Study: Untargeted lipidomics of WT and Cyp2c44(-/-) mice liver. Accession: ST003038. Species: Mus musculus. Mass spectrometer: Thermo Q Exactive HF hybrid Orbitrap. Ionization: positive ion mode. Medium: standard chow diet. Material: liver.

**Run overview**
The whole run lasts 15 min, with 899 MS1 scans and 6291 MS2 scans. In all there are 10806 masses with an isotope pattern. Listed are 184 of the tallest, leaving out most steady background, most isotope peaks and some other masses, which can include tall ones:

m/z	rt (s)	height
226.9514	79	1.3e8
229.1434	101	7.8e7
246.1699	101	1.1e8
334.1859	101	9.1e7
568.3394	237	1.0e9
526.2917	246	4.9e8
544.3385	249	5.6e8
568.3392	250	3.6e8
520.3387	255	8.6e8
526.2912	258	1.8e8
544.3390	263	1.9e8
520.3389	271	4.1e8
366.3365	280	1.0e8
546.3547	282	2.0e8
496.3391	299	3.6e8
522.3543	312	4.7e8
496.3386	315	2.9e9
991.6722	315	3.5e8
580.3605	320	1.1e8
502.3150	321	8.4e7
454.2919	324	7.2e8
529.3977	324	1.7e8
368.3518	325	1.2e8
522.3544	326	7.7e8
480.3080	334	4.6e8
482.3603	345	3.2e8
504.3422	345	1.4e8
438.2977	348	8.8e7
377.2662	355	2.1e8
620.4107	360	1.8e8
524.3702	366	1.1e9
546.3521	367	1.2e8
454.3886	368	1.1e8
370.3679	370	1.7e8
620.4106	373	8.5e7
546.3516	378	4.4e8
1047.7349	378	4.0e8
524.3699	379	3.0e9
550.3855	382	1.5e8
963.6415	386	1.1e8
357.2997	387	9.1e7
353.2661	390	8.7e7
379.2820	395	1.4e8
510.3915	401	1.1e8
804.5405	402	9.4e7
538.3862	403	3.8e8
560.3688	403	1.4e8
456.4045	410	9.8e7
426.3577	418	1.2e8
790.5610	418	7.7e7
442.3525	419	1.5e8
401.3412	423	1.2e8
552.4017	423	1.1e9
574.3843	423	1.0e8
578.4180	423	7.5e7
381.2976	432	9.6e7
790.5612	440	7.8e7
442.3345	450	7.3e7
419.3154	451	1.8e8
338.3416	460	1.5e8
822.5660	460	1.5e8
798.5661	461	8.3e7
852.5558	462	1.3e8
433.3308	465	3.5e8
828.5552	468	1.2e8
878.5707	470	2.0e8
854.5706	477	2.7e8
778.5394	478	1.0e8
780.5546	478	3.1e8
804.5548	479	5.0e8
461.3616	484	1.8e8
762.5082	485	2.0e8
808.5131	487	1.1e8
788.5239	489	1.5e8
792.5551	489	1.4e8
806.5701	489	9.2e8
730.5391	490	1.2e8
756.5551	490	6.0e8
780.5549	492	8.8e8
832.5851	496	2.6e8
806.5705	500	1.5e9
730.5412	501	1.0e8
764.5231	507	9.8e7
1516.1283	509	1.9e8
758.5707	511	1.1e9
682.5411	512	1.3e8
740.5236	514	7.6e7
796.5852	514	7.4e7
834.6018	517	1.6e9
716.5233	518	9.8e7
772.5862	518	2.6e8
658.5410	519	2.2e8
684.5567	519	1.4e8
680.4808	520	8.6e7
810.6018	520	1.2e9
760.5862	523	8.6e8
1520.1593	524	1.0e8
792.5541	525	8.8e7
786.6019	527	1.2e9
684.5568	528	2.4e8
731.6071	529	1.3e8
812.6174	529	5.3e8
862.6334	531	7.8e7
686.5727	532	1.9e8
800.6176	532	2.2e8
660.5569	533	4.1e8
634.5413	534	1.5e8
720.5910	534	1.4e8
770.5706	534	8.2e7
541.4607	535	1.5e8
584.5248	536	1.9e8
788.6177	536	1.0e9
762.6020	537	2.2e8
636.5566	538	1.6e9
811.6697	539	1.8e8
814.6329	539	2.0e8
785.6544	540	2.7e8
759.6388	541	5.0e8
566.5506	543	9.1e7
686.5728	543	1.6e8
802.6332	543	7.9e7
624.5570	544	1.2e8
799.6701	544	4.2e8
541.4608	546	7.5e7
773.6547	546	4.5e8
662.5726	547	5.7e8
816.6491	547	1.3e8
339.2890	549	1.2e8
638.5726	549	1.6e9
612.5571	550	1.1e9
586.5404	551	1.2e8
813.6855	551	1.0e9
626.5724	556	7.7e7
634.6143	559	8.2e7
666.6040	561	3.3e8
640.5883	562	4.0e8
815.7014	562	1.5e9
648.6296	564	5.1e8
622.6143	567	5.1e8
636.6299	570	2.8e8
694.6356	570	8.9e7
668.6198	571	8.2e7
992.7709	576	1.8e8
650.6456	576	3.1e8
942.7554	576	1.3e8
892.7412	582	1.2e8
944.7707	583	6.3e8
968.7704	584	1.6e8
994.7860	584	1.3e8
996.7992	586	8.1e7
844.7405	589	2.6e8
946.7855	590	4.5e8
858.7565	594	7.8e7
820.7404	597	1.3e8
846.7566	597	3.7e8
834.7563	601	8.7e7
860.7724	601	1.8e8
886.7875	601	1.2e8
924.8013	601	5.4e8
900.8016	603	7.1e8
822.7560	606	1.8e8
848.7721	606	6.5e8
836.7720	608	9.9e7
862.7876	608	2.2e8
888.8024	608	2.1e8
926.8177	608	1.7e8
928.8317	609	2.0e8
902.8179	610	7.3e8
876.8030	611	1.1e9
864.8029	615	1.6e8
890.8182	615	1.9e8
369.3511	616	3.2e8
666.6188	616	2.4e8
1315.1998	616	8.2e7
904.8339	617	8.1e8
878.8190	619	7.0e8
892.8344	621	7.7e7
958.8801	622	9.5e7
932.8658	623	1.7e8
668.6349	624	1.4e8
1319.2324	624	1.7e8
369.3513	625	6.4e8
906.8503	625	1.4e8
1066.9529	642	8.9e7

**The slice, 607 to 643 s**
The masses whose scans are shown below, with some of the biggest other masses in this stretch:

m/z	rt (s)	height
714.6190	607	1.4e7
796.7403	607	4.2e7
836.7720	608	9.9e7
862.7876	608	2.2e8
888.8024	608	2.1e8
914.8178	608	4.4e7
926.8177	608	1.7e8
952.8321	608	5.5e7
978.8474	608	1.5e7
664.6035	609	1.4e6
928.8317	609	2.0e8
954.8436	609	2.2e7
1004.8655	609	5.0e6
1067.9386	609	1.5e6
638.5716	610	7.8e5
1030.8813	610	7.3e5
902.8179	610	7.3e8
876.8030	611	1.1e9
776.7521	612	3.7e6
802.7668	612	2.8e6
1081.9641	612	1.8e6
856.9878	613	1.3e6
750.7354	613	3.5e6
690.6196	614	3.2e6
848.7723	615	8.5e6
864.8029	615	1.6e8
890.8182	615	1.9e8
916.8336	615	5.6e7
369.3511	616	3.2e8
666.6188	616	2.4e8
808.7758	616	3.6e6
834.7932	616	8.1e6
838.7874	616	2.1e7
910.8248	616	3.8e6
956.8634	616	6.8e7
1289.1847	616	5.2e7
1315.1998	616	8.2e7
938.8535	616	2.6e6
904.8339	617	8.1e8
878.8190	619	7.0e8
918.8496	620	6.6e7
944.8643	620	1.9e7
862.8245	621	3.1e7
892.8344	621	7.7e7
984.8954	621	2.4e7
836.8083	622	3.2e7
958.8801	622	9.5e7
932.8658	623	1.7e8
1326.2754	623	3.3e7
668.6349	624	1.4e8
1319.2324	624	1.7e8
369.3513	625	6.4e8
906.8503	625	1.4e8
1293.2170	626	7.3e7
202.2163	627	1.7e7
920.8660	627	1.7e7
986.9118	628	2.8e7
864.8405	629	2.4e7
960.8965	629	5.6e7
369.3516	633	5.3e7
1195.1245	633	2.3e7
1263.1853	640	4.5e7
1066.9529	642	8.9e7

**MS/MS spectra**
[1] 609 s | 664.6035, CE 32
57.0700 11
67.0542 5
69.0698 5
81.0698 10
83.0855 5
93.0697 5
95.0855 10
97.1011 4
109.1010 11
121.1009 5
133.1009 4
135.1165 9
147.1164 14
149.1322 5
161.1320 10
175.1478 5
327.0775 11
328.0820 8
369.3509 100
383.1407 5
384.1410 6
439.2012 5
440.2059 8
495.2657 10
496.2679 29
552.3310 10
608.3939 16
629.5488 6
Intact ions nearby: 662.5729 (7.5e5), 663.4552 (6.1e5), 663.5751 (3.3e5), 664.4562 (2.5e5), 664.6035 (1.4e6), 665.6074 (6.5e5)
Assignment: Level 3: CE 18:3 | C45H74O2 | [M+NH4]+. The chain is known only by its carbons and double bonds.
Peak formulas, by exact mass: 57.0700 C4H9+ | 67.0542 C5H7+ | 69.0698 C5H9+ | 81.0698 C6H9+ | 83.0855 C6H11+ | 93.0697 C7H9+ | 95.0855 C7H11+ | 97.1011 C7H13+ | 109.1010 C8H13+ | 133.1009 C10H13+ | 135.1165 C10H15+ | 147.1164 C11H15+ | 149.1322 C11H17+ | 161.1320 C12H17+ | 175.1478 C13H19+ | 369.3509 C27H45+

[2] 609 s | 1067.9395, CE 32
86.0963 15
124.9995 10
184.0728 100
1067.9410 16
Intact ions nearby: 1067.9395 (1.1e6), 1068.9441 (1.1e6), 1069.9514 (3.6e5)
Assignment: Ion formula probably C64H126N2O7P+. What was isolated is the M+2 isotope of that ion. Confidence 0.62.

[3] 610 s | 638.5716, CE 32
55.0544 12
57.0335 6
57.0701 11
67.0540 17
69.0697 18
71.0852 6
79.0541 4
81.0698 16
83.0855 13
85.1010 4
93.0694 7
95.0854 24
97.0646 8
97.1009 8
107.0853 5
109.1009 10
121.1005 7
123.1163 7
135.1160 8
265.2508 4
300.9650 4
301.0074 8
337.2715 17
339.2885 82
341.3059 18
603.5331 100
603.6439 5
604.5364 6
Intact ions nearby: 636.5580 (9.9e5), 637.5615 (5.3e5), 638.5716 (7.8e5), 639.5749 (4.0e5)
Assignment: Level 3: DG 18:1_18:1 | C39H72O5 | [M+NH4]+.
Peak formulas, by exact mass: 55.0544 C4H7+ | 57.0335 C3H5O+ | 57.0701 C4H9+ | 67.0540 C5H7+ | 69.0697 C5H9+ | 71.0852 C5H11+ | 79.0541 C6H7+ | 81.0698 C6H9+ | 83.0855 C6H11+ | 93.0694 C7H9+ | 95.0854 C7H11+ | 97.0646 C6H9O+ | 97.1009 C7H13+ | 107.0853 C8H11+ | 109.1009 C8H13+ | 135.1160 C10H15+ | 337.2715 C21H37O3+ | 339.2885 C21H39O3+ | 341.3059 C21H41O3+ | 603.5331 C39H71O4+ (H2O + NH3 lost)

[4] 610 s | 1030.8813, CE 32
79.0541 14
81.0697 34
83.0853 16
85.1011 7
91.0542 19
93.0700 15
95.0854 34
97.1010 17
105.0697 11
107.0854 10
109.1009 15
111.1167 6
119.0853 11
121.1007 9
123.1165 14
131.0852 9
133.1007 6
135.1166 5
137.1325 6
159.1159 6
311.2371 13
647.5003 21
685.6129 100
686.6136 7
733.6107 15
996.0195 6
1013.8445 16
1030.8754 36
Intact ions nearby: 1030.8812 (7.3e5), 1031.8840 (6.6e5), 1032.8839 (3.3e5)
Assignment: Ion formula probably C67H116NO6+.
Peak formulas, by exact mass: 79.0541 C6H7+ | 81.0697 C6H9+ | 83.0853 C6H11+ | 85.1011 C6H13+ | 91.0542 C7H7+ | 93.0700 C7H9+ | 95.0854 C7H11+ | 97.1010 C7H13+ | 105.0697 C8H9+ | 107.0854 C8H11+ | 109.1009 C8H13+ | 111.1167 C8H15+ | 119.0853 C9H11+ | 131.0852 C10H11+ | 133.1007 C10H13+ | 135.1166 C10H15+ | 137.1325 C10H17+ | 159.1159 C12H15+ | 311.2371 C22H31O+ | 647.5003 C43H67O4+ | 685.6129 C45H81O4+ | 733.6107 C49H81O4+ | 1030.8754 C67H116NO6+ precursor

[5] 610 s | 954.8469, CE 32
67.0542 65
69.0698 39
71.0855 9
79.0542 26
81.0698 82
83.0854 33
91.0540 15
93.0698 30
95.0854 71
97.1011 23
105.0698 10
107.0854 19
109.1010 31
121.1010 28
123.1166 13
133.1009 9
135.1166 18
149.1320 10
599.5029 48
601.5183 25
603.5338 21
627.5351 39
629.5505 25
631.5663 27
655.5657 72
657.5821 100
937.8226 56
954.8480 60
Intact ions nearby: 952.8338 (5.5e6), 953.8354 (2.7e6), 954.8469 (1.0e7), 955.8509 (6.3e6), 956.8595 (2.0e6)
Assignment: triacylglycerol; TG 58:5; C61H108O6; [M+NH4]+.
Peak formulas, by exact mass: 67.0542 C5H7+ | 69.0698 C5H9+ | 71.0855 C5H11+ | 79.0542 C6H7+ | 81.0698 C6H9+ | 83.0854 C6H11+ | 91.0540 C7H7+ | 93.0698 C7H9+ | 95.0854 C7H11+ | 97.1011 C7H13+ | 105.0698 C8H9+ | 107.0854 C8H11+ | 109.1010 C8H13+ | 133.1009 C10H13+ | 135.1166 C10H15+ | 149.1320 C11H17+ | 599.5029 C39H67O4+ | 601.5183 C39H69O4+ | 603.5338 C39H71O4+ | 627.5351 C41H71O4+ | 629.5505 C41H73O4+ | 631.5663 C41H75O4+ | 655.5657 C43H75O4+ | 657.5821 C43H77O4+ | 937.8226 C61H109O6+ (NH3 lost) | 954.8480 C61H112NO6+ precursor

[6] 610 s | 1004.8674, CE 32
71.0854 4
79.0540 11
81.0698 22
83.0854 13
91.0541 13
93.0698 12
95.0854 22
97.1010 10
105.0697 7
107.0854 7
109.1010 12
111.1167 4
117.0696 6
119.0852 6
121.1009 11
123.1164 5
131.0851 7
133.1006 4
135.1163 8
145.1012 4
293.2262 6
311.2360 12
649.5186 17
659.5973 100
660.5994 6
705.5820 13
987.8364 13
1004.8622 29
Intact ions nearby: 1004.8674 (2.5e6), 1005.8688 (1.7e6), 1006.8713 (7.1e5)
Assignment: [M+NH4]+ of TG 62:8, C65H110O6 (rule-based lipid annotation).
Peak formulas, by exact mass: 79.0540 C6H7+ | 81.0698 C6H9+ | 83.0854 C6H11+ | 91.0541 C7H7+ | 93.0698 C7H9+ | 95.0854 C7H11+ | 97.1010 C7H13+ | 105.0697 C8H9+ | 107.0854 C8H11+ | 109.1010 C8H13+ | 111.1167 C8H15+ | 117.0696 C9H9+ | 119.0852 C9H11+ | 131.0851 C10H11+ | 133.1006 C10H13+ | 135.1163 C10H15+ | 145.1012 C11H13+ | 293.2262 C22H29+ | 311.2360 C22H31O+ | 649.5186 C43H69O4+ | 659.5973 C43H79O4+ | 705.5820 C47H77O4+ | 987.8364 C65H111O6+ (NH3 lost) | 1004.8622 C65H114NO6+ precursor

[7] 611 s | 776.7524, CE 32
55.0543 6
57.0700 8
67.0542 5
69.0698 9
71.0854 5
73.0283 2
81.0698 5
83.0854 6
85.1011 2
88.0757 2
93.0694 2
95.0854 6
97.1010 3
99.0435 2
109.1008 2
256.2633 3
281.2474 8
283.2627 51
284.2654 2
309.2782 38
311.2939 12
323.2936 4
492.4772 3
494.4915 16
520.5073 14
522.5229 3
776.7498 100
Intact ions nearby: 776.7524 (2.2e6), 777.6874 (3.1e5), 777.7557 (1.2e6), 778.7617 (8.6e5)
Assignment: Ion formula probably C50H98NO4+. This scan alone may not settle the call. Confidence 0.69.
Peak formulas, by exact mass: 55.0543 C4H7+ | 57.0700 C4H9+ | 67.0542 C5H7+ | 69.0698 C5H9+ | 71.0854 C5H11+ | 73.0283 C3H5O2+ | 81.0698 C6H9+ | 83.0854 C6H11+ | 85.1011 C6H13+ | 95.0854 C7H11+ | 97.1010 C7H13+ | 256.2633 C16H34NO+ | 281.2474 C18H33O2+ | 283.2627 C18H35O2+ | 309.2782 C20H37O2+ | 311.2939 C20H39O2+ | 323.2936 C21H39O2+ | 492.4772 C32H62NO2+ | 494.4915 C32H64NO2+ | 520.5073 C34H66NO2+ | 522.5229 C34H68NO2+ | 776.7498 C50H98NO4+ precursor

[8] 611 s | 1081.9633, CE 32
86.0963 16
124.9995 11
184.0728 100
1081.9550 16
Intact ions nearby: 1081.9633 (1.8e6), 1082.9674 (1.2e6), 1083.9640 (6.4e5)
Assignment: Ion formula probably C65H130N2O7P+. Confidence 0.71.
Peak formulas, by exact mass: 86.0963 C5H12N+ | 124.9995 C2H6O4P+ | 184.0728 C5H15NO4P+ | 1081.9550 C65H130N2O7P+ precursor

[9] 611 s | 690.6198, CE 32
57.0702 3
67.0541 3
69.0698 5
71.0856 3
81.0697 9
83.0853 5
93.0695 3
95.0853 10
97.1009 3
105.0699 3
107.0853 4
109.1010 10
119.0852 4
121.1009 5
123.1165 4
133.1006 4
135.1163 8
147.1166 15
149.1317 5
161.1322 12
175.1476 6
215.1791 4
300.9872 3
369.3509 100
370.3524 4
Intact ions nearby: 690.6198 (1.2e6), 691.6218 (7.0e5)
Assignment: [M+NH4]+ of CE 20:4, C47H76O2 (rule-based lipid annotation).
Peak formulas, by exact mass: 69.0698 C5H9+ | 81.0697 C6H9+ | 83.0853 C6H11+ | 95.0853 C7H11+ | 107.0853 C8H11+ | 109.1010 C8H13+ | 133.1006 C10H13+ | 135.1163 C10H15+ | 147.1166 C11H15+ | 149.1317 C11H17+ | 161.1322 C12H17+ | 175.1476 C13H19+ | 369.3509 C27H45+

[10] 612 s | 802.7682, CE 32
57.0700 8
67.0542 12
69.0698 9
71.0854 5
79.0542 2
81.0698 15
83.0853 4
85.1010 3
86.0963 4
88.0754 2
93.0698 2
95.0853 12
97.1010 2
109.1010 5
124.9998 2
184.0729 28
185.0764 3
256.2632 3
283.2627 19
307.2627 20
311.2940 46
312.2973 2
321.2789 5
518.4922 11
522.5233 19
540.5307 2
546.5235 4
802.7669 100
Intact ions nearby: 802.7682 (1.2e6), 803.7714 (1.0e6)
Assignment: Small ions: 109.1010 C8H13+, 95.0853 C7H11+, 93.0698 C7H9+, 86.0963 C5H12N+, 85.1010 C6H13+, 83.0853 C6H11+, 81.0698 C6H9+, 79.0542 C6H7+, 71.0854 C5H11+, 69.0698 C5H9+, 67.0542 C5H7+, 57.0700 C4H9+. No confident formula. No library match.

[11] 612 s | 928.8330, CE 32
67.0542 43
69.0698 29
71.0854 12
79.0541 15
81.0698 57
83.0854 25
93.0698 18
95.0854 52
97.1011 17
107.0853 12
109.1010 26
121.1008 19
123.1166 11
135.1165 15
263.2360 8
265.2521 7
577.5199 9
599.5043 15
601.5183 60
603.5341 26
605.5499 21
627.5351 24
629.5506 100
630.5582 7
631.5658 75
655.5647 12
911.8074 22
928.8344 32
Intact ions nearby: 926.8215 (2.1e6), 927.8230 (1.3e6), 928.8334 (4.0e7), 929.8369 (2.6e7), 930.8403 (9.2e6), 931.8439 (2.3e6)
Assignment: Lipid: TG 56:4 (C59H106O6, [M+NH4]+).
Peak formulas, by exact mass: 67.0542 C5H7+ | 69.0698 C5H9+ | 71.0854 C5H11+ | 79.0541 C6H7+ | 81.0698 C6H9+ | 83.0854 C6H11+ | 93.0698 C7H9+ | 95.0854 C7H11+ | 97.1011 C7H13+ | 107.0853 C8H11+ | 109.1010 C8H13+ | 135.1165 C10H15+ | 263.2360 C18H31O+ | 265.2521 C18H33O+ | 577.5199 C37H69O4+ | 599.5043 C39H67O4+ | 601.5183 C39H69O4+ | 603.5341 C39H71O4+ | 605.5499 C39H73O4+ | 627.5351 C41H71O4+ | 629.5506 C41H73O4+ | 631.5658 C41H75O4+ | 655.5647 C43H75O4+ | 911.8074 C59H107O6+ (NH3 lost) | 928.8344 C59H110NO6+ precursor

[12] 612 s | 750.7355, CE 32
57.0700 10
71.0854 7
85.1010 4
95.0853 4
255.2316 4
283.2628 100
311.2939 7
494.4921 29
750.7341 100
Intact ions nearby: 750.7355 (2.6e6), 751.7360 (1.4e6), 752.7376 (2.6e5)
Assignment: Tentative formulas, best first: C48H96NO4+ 0.75. If C48H96NO4+: peaks explained: 494.4921 C32H64NO2+, 311.2939 C20H39O2+, 283.2628 C18H35O2+, 71.0854 C5H11+, 57.0700 C4H9+. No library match.

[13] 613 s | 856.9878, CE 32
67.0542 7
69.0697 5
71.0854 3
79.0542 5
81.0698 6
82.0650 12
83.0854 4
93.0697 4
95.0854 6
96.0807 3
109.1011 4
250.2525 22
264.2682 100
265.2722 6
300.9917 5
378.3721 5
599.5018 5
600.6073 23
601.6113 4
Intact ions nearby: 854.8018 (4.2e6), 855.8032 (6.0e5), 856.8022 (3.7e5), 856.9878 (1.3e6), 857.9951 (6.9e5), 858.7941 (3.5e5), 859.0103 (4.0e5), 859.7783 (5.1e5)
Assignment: Small ions: 95.0854 C7H11+, 82.0650 C5H8N+, 81.0698 C6H9+, 79.0542 C6H7+, 67.0542 C5H7+. No confident formula. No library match.

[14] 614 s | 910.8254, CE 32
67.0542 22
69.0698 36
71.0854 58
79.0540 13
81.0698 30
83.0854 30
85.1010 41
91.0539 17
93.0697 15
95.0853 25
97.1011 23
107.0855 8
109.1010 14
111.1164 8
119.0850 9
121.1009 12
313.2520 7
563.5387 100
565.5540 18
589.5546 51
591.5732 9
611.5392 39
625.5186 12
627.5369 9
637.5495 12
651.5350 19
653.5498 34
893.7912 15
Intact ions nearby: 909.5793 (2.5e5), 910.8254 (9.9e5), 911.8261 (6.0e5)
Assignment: Ion formula probably C59H108NO5+. Confidence 0.52.
Peak formulas, by exact mass: 67.0542 C5H7+ | 69.0698 C5H9+ | 71.0854 C5H11+ | 79.0540 C6H7+ | 81.0698 C6H9+ | 83.0854 C6H11+ | 85.1010 C6H13+ | 91.0539 C7H7+ | 93.0697 C7H9+ | 95.0853 C7H11+ | 97.1011 C7H13+ | 107.0855 C8H11+ | 109.1010 C8H13+ | 111.1164 C8H15+ | 119.0850 C9H11+ | 313.2520 C22H33O+ | 563.5387 C37H71O3+ | 565.5540 C37H73O3+ | 589.5546 C39H73O3+ | 611.5392 C41H71O3+ | 625.5186 C41H69O4+ | 627.5369 C41H71O4+ | 653.5498 C43H73O4+ | 893.7912 C59H105O5+ (NH3 lost)

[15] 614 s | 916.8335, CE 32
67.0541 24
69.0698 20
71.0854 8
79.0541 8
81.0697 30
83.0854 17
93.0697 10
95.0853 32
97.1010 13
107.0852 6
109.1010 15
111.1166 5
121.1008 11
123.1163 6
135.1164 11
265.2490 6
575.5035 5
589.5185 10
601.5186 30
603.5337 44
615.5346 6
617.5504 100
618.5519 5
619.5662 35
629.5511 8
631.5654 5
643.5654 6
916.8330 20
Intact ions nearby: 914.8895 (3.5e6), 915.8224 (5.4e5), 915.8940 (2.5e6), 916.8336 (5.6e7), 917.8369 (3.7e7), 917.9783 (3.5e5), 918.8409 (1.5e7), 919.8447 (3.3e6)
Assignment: triacylglycerol; TG 55:3; C58H106O6; [M+NH4]+.
Peak formulas, by exact mass: 67.0541 C5H7+ | 69.0698 C5H9+ | 71.0854 C5H11+ | 79.0541 C6H7+ | 81.0697 C6H9+ | 83.0854 C6H11+ | 93.0697 C7H9+ | 95.0853 C7H11+ | 97.1010 C7H13+ | 107.0852 C8H11+ | 109.1010 C8H13+ | 111.1166 C8H15+ | 135.1164 C10H15+ | 575.5035 C37H67O4+ | 589.5185 C38H69O4+ | 601.5186 C39H69O4+ | 603.5337 C39H71O4+ | 615.5346 C40H71O4+ | 617.5504 C40H73O4+ | 619.5662 C40H75O4+ | 629.5511 C41H73O4+ | 631.5654 C41H75O4+ | 643.5654 C42H75O4+ | 916.8330 C58H110NO6+ precursor

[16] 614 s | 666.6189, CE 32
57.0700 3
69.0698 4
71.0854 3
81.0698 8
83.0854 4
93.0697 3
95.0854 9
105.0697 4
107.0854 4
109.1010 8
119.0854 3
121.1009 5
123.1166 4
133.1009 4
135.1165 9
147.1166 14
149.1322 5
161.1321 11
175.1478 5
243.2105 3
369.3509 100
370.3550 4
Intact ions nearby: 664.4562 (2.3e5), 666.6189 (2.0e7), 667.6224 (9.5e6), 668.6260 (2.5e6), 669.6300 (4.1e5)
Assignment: cholesteryl ester; CE 18:2; C45H76O2; [M+NH4]+.
Peak formulas, by exact mass: 81.0698 C6H9+ | 83.0854 C6H11+ | 95.0854 C7H11+ | 109.1010 C8H13+ | 133.1009 C10H13+ | 135.1165 C10H15+ | 147.1166 C11H15+ | 149.1322 C11H17+ | 161.1321 C12H17+ | 175.1478 C13H19+ | 369.3509 C27H45+

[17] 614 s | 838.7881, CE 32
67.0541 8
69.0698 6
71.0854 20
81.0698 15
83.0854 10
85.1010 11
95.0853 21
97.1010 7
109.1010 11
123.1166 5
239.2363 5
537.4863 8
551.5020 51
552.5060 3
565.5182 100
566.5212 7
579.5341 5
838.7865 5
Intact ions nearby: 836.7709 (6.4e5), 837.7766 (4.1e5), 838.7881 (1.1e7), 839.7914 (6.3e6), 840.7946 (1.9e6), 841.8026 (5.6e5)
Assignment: [M+NH4]+ of TG 49:0, C52H100O6 (rule-based lipid annotation).
Peak formulas, by exact mass: 67.0541 C5H7+ | 69.0698 C5H9+ | 71.0854 C5H11+ | 81.0698 C6H9+ | 83.0854 C6H11+ | 85.1010 C6H13+ | 95.0853 C7H11+ | 97.1010 C7H13+ | 109.1010 C8H13+ | 239.2363 C16H31O+ | 537.4863 C34H65O4+ | 551.5020 C35H67O4+ | 565.5182 C36H69O4+ | 579.5341 C37H71O4+ | 838.7865 C52H104NO6+ precursor

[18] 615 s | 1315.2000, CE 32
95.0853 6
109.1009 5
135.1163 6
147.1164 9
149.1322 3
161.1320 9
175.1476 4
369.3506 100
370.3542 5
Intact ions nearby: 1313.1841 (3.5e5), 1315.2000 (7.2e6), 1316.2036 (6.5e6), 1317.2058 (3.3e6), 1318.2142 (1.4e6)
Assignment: Comes out with scan 16, and the two masses fit one molecule, C45H76O2, as [M+NH4]+ there and [2M+NH4]+ here. [2M+NH4]+ of CE 18:2, C45H76O2. Another ion of the same compound would help confirm this. Confidence 0.91.
Peak formulas, by exact mass: 95.0853 C7H11+ | 109.1009 C8H13+ | 135.1163 C10H15+ | 147.1164 C11H15+ | 161.1320 C12H17+ | 369.3506 C27H45+

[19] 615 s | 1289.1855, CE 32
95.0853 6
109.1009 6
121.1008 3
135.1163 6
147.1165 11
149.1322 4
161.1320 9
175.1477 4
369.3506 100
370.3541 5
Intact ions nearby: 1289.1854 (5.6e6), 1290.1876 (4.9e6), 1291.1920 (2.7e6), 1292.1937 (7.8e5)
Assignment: Small ions: 161.1320 C12H17+, 147.1165 C11H15+, 135.1163 C10H15+, 109.1009 C8H13+, 95.0853 C7H11+. No confident formula. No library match.

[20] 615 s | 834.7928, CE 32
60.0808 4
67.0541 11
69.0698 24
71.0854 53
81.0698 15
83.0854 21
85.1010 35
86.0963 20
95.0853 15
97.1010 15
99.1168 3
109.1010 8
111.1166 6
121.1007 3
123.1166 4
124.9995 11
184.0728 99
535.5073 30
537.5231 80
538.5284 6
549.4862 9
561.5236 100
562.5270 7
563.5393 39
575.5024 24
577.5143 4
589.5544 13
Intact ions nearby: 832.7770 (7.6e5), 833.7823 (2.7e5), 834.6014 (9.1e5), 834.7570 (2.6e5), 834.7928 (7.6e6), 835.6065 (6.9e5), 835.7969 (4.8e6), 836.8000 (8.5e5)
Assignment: Small ions: 111.1166 C8H15+, 109.1010 C8H13+, 97.1010 C7H13+, 95.0853 C7H11+, 86.0963 C5H12N+, 85.1010 C6H13+, 83.0854 C6H11+, 81.0698 C6H9+, 71.0854 C5H11+, 69.0698 C5H9+, 67.0541 C5H7+. No confident formula. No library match.

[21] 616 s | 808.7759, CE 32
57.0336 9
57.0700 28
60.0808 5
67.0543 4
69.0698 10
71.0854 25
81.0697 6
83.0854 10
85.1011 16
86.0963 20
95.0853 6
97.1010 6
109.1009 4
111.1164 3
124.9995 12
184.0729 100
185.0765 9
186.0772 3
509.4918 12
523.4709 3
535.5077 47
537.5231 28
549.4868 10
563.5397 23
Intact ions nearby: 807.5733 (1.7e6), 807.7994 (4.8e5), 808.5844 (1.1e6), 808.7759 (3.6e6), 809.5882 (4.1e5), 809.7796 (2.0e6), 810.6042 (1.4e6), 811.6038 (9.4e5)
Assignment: Small ions: 97.1010 C7H13+, 95.0853 C7H11+, 86.0963 C5H12N+, 85.1011 C6H13+, 83.0854 C6H11+, 81.0697 C6H9+, 71.0854 C5H11+, 69.0698 C5H9+, 57.0700 C4H9+, 57.0336 C3H5O+. No confident formula. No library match.

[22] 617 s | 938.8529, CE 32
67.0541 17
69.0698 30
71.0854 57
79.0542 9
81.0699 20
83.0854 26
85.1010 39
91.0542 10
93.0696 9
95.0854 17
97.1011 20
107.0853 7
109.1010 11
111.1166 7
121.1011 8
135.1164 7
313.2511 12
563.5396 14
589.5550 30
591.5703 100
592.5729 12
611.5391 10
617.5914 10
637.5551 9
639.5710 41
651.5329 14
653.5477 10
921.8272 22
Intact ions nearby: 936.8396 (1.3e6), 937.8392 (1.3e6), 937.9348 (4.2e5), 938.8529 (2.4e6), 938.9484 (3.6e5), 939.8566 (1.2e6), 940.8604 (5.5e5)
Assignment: Ion formula probably C61H112NO5+.
Peak formulas, by exact mass: 67.0541 C5H7+ | 69.0698 C5H9+ | 71.0854 C5H11+ | 79.0542 C6H7+ | 81.0699 C6H9+ | 83.0854 C6H11+ | 85.1010 C6H13+ | 91.0542 C7H7+ | 93.0696 C7H9+ | 95.0854 C7H11+ | 97.1011 C7H13+ | 107.0853 C8H11+ | 109.1010 C8H13+ | 111.1166 C8H15+ | 135.1164 C10H15+ | 313.2511 C22H33O+ | 563.5396 C37H71O3+ | 589.5550 C39H73O3+ | 591.5703 C39H75O3+ | 611.5391 C41H71O3+ | 637.5551 C43H73O3+ | 639.5710 C43H75O3+ | 653.5477 C43H73O4+ | 921.8272 C61H109O5+ (NH3 lost)

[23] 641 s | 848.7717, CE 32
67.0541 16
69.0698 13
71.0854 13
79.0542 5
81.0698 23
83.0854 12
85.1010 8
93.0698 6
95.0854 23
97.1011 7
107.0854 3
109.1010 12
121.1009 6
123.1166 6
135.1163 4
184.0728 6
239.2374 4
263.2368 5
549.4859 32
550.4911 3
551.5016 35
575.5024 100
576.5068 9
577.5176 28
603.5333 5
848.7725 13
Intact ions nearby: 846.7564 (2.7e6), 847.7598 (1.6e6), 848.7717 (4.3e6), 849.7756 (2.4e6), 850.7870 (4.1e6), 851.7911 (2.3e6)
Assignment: triacylglycerol; TG 50:2; C53H98O6; [M+NH4]+.
Peak formulas, by exact mass: 67.0541 C5H7+ | 69.0698 C5H9+ | 71.0854 C5H11+ | 79.0542 C6H7+ | 81.0698 C6H9+ | 83.0854 C6H11+ | 85.1010 C6H13+ | 93.0698 C7H9+ | 95.0854 C7H11+ | 97.1011 C7H13+ | 109.1010 C8H13+ | 135.1163 C10H15+ | 239.2374 C16H31O+ | 263.2368 C18H31O+ | 549.4859 C35H65O4+ | 551.5016 C35H67O4+ | 575.5024 C37H67O4+ | 577.5176 C37H69O4+ | 603.5333 C39H71O4+ | 848.7725 C53H102NO6+ precursor

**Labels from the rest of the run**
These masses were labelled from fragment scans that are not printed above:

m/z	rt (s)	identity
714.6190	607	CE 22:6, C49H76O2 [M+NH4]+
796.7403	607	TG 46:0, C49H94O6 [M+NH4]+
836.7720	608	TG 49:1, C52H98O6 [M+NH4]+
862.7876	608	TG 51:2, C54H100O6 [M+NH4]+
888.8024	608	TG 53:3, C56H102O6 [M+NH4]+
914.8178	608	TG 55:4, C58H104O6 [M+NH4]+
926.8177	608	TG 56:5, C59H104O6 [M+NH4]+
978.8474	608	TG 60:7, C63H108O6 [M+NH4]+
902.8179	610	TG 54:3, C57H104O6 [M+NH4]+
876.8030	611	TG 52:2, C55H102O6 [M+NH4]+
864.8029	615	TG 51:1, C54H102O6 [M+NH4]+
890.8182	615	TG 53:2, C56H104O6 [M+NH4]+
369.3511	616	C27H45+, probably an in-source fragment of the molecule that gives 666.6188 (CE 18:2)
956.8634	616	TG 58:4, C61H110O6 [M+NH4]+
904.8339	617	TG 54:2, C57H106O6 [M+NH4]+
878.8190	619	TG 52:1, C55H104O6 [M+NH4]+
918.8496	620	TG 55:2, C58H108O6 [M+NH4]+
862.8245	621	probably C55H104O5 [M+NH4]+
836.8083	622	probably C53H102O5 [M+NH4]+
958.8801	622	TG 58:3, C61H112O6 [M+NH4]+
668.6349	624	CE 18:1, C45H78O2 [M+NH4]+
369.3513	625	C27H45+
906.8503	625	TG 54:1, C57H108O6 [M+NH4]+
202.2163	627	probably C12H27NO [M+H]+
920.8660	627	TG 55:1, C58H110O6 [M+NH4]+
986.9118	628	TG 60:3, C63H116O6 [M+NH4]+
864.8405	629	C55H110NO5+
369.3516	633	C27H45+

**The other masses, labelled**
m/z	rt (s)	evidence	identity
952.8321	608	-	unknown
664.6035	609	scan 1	CE 18:3, C45H74O2 [M+NH4]+
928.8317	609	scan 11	TG 56:4, C59H106O6 [M+NH4]+
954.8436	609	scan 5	TG 58:5, C61H108O6 [M+NH4]+
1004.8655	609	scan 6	TG 62:8, C65H110O6 [M+NH4]+
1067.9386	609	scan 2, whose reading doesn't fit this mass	unknown
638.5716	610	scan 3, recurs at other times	DG 18:1_18:1, C39H72O5 [M+NH4]+ (perhaps background, or a peak's tail)
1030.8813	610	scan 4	tentatively C67H116NO6+
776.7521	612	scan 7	tentatively C50H98NO4+
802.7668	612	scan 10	unknown
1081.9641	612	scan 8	tentatively C65H130N2O7P+
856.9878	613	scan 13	unknown
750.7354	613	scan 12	unknown
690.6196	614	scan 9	CE 20:4, C47H76O2 [M+NH4]+
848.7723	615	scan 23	TG 50:2, C53H98O6 [M+NH4]+
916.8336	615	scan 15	TG 55:3, C58H106O6 [M+NH4]+
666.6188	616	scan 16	CE 18:2, C45H76O2 [M+NH4]+
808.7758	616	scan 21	unknown
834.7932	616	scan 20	unknown
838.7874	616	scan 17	TG 49:0, C52H100O6 [M+NH4]+
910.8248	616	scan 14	tentatively C59H108NO5+
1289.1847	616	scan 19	unknown
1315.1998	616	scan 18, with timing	probably [2M+NH4]+ of the molecule that gives 666.6188 (CE 18:2)
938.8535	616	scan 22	tentatively C61H112NO5+
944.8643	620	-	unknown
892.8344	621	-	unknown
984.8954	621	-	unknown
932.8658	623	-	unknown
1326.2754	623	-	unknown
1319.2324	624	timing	probably [2M+NH4]+ of the molecule that gives 668.6349 (CE 18:1)
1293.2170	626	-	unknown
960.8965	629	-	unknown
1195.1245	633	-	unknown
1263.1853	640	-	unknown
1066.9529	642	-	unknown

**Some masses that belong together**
- At 616 s, 3 masses probably come from one molecule, CE 18:2 (C45H76O2): 666.6188 [M+NH4]+, 1315.1998 [2M+NH4]+ and 369.3511 fragment.
- At 624 s, 2 masses probably come from one molecule, CE 18:1 (C45H78O2): 668.6349 [M+NH4]+ and 1319.2324 [2M+NH4]+.